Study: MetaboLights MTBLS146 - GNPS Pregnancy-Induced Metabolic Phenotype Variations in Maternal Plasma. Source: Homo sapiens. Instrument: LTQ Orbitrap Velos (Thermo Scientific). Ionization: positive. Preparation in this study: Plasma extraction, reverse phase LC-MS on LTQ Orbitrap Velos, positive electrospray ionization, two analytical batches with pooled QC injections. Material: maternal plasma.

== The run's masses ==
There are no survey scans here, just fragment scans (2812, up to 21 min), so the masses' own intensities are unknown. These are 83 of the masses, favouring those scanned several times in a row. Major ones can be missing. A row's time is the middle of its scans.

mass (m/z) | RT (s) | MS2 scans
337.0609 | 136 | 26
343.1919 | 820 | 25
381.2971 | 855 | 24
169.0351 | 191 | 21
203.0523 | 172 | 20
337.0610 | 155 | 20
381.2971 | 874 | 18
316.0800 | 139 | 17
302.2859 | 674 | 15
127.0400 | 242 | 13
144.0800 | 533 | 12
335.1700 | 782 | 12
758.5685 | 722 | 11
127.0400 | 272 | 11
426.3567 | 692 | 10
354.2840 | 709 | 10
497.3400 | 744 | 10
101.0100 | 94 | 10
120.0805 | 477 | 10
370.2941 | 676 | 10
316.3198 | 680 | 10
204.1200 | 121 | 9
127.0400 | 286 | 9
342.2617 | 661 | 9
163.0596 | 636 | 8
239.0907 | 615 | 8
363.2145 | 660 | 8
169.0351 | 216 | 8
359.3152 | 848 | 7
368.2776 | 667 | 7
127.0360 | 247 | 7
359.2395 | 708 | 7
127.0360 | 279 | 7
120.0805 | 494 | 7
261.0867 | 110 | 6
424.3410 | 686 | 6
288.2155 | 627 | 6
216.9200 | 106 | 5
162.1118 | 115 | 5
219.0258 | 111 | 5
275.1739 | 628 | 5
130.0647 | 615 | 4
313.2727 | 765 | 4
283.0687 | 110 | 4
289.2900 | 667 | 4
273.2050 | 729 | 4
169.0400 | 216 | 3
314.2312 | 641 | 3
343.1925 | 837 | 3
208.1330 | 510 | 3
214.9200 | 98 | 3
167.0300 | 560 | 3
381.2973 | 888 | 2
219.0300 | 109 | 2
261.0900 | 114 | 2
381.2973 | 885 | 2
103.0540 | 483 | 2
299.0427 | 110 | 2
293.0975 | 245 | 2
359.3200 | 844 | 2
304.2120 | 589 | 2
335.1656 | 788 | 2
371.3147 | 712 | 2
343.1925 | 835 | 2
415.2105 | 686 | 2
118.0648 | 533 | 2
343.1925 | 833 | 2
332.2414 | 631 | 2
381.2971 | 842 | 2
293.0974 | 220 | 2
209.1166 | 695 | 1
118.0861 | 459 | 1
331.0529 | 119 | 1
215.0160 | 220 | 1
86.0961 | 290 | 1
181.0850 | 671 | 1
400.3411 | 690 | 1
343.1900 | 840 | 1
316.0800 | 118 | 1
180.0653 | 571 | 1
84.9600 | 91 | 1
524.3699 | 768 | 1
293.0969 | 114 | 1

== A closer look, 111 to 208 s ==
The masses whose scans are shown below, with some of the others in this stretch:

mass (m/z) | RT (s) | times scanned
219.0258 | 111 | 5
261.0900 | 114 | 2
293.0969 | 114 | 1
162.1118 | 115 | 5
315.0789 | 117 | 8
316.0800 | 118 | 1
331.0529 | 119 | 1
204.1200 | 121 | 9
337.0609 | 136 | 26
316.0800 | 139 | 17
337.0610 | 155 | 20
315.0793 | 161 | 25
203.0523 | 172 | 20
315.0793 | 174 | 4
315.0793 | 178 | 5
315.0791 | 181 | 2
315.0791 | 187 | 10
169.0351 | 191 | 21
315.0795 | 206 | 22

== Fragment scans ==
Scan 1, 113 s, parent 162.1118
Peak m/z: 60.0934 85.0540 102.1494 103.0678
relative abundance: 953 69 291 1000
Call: Tentative composition C7H16NO3+. This scan alone may not settle the call. Much of the strong signal is not assigned to this ion.

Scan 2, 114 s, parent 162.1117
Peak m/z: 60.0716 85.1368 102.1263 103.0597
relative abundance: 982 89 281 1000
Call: Tentative composition C7H16NO3+. This scan alone may not settle the call. Much of the strong signal is not assigned to this ion.

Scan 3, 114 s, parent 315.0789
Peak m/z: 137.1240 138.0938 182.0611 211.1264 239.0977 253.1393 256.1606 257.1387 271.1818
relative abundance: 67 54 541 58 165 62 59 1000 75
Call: Tentative composition C10H16N2NaO8+. This scan alone may not settle the call. Much of the strong signal is not assigned to this ion.

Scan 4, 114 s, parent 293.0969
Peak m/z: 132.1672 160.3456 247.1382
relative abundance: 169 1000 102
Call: Composition C10H17N2O8+; not identified further. This scan alone may not settle the call. Much of the strong signal is not assigned to this ion.

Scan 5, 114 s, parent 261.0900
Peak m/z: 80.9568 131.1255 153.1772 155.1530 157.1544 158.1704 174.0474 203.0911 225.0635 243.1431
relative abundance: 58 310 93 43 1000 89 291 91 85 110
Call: Tentative composition C8H18N2NaO4S+. This scan alone may not settle the call. Much of the strong signal is not assigned to this ion.

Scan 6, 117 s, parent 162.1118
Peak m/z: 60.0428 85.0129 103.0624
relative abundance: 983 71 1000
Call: Tentative composition C7H16NO3+.

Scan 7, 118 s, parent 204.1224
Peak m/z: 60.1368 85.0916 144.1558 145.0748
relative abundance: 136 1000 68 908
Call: Composition C9H18NO4+; not identified further. This scan alone may not settle the call. Much of the strong signal is not assigned to this ion.

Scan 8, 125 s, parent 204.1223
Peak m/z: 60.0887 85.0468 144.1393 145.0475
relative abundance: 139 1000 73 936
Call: Composition C9H18NO4+; not identified further. This scan alone may not settle the call. Much of the strong signal is not assigned to this ion.

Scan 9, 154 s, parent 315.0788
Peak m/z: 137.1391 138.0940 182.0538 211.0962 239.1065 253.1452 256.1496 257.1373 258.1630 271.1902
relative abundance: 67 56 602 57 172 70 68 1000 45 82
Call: Tentative composition C10H16N2NaO8+. This scan alone may not settle the call. Much of the strong signal is not assigned to this ion.

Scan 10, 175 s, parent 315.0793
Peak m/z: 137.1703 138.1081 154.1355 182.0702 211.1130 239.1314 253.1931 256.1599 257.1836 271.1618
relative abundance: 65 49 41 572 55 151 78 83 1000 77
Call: Tentative composition C10H16N2NaO8+. This scan alone may not settle the call. Much of the strong signal is not assigned to this ion.

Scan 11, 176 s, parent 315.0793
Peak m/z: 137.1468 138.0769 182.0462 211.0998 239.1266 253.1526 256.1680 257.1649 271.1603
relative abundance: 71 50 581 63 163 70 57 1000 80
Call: Tentative composition C10H16N2NaO8+. This scan alone may not settle the call. Much of the strong signal is not assigned to this ion.

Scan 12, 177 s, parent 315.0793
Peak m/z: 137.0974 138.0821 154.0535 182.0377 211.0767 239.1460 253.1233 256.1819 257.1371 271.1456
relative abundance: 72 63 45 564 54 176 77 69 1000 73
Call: Tentative composition C10H16N2NaO8+. This scan alone may not settle the call. Much of the strong signal is not assigned to this ion.

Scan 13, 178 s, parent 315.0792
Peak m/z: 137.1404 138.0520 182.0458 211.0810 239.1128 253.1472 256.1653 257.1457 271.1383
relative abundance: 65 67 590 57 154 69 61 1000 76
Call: Tentative composition C10H16N2NaO8+. This scan alone may not settle the call. Much of the strong signal is not assigned to this ion.

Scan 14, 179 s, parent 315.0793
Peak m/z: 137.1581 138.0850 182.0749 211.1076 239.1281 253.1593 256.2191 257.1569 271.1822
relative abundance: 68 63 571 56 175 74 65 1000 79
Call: Tentative composition C10H16N2NaO8+. This scan alone may not settle the call. Much of the strong signal is not assigned to this ion.

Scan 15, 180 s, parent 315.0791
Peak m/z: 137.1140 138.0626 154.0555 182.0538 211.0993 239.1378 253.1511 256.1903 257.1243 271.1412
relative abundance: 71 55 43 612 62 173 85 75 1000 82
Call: Tentative composition C10H16N2NaO8+. This scan alone may not settle the call. Much of the strong signal is not assigned to this ion.

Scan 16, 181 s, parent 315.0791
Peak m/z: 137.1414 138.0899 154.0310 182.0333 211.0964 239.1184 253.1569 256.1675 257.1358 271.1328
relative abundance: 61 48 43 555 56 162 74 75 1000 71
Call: Tentative composition C10H16N2NaO8+. This scan alone may not settle the call. Much of the strong signal is not assigned to this ion.

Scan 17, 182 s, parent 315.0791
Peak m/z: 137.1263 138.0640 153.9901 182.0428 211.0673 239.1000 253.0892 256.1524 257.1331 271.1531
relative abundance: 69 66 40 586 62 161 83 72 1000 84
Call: Tentative composition C10H16N2NaO8+. This scan alone may not settle the call. Much of the strong signal is not assigned to this ion.

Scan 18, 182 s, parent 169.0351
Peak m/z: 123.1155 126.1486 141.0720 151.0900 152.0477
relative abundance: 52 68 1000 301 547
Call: Tentative composition C5H5N4O3+. This scan alone may not settle the call. Much of the strong signal is not assigned to this ion.

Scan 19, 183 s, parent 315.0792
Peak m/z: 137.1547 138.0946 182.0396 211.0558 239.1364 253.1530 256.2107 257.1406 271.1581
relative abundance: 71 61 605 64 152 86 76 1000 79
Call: Tentative composition C10H16N2NaO8+. This scan alone may not settle the call. Much of the strong signal is not assigned to this ion.

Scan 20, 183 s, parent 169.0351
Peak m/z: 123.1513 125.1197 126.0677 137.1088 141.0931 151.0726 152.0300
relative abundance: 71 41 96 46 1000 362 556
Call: Tentative composition C5H5N4O3+. This scan alone may not settle the call. Much of the strong signal is not assigned to this ion.

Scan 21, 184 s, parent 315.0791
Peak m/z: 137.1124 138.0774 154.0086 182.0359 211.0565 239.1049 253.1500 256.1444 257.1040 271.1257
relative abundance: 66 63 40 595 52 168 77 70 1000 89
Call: Tentative composition C10H16N2NaO8+. This scan alone may not settle the call. Much of the strong signal is not assigned to this ion.

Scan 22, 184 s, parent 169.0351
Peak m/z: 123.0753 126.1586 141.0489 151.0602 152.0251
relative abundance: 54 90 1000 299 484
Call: Tentative composition C5H5N4O3+. This scan alone may not settle the call. Much of the strong signal is not assigned to this ion.

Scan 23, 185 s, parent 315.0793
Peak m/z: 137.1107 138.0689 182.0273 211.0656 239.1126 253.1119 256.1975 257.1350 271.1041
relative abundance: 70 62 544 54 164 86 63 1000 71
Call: Tentative composition C10H16N2NaO8+. This scan alone may not settle the call. Much of the strong signal is not assigned to this ion.

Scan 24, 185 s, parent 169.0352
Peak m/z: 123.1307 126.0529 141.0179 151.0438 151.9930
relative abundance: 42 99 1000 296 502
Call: C5H4N4O3, seen as [M+H]+; assigned to Uric acid, O=c1[nH]c(=O)c2[nH]c(O)nc2[nH]1. This scan alone may not settle the call.
Candidates for C5H4N4O3 [M+H]+, with the chance of each: 92% Uric acid, O=c1[nH]c(=O)c2[nH]c(O)nc2[nH]1; 8% not listed

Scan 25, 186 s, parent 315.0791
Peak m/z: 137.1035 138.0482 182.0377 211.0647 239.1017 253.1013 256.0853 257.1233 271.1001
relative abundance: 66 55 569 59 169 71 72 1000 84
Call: Tentative composition C10H16N2NaO8+. This scan alone may not settle the call. Much of the strong signal is not assigned to this ion.

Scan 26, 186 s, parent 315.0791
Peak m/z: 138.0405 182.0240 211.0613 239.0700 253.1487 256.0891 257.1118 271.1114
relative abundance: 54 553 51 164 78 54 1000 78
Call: Tentative composition C10H16N2NaO8+. This scan alone may not settle the call. Much of the strong signal is not assigned to this ion.

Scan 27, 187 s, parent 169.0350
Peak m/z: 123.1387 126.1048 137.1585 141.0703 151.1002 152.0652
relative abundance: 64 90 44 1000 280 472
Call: Tentative composition C5H5N4O3+. This scan alone may not settle the call. Much of the strong signal is not assigned to this ion.

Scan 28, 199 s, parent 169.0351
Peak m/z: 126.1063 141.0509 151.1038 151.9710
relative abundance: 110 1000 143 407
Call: Tentative composition C5H5N4O3+. This scan alone may not settle the call. Much of the strong signal is not assigned to this ion.

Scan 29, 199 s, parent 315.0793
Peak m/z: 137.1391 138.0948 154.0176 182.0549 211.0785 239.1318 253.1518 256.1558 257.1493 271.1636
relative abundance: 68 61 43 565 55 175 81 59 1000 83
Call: Tentative composition C10H16N2NaO8+. This scan alone may not settle the call. Much of the strong signal is not assigned to this ion.

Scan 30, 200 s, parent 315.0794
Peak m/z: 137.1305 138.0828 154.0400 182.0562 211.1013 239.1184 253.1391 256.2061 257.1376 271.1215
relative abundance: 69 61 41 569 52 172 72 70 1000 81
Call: Composition C10H16N2NaO8+; not identified further. This scan alone may not settle the call. Much of the strong signal is not assigned to this ion.

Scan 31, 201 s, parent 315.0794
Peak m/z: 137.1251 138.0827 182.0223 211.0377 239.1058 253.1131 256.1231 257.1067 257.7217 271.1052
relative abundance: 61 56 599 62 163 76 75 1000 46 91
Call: Tentative composition C10H16N2NaO8+. This scan alone may not settle the call. Much of the strong signal is not assigned to this ion.

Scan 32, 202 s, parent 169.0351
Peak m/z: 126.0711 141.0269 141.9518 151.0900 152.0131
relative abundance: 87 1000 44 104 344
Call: Composition C5H5N4O3+; not identified further. This scan alone may not settle the call. Much of the strong signal is not assigned to this ion.

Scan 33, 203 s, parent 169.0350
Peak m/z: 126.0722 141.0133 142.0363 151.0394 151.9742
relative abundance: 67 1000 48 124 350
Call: Composition C5H5N4O3+; not identified further. This scan alone may not settle the call. Much of the strong signal is not assigned to this ion.

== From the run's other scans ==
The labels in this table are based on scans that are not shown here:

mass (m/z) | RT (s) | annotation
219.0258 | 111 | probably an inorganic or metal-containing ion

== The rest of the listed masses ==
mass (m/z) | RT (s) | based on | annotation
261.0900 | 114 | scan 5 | tentatively C8H18N2NaO4S+ (the spectrum may be mixed)
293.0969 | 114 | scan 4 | probably C10H17N2O8+ (the spectrum may be mixed)
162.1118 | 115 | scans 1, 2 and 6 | tentatively C7H16NO3+ (the spectrum may be mixed)
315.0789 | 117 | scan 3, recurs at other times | tentatively C10H16N2NaO8+ (the spectrum may be mixed) (perhaps background, or a peak's tail)
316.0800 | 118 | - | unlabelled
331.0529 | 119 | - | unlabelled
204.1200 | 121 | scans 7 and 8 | probably C9H18NO4+ (the spectrum may be mixed)
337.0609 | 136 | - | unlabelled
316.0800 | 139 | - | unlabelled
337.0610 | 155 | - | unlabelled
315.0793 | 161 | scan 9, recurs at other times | tentatively C10H16N2NaO8+ (the spectrum may be mixed) (perhaps background, or a peak's tail)
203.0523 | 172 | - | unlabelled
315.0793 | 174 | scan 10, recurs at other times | tentatively C10H16N2NaO8+ (the spectrum may be mixed) (perhaps background, or a peak's tail)
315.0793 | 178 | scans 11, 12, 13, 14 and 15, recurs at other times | tentatively C10H16N2NaO8+ (the spectrum may be mixed) (perhaps background, or a peak's tail)
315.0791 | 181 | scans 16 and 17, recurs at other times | tentatively C10H16N2NaO8+ (the spectrum may be mixed) (perhaps background, or a peak's tail)
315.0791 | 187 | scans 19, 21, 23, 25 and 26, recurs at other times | tentatively C10H16N2NaO8+ (the spectrum may be mixed) (perhaps background, or a peak's tail)
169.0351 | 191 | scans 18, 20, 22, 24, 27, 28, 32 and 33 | likely Uric acid, C5H4N4O3 [M+H]+
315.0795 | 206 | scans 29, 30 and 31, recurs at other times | tentatively C10H16N2NaO8+ (the spectrum may be mixed) (perhaps background, or a peak's tail)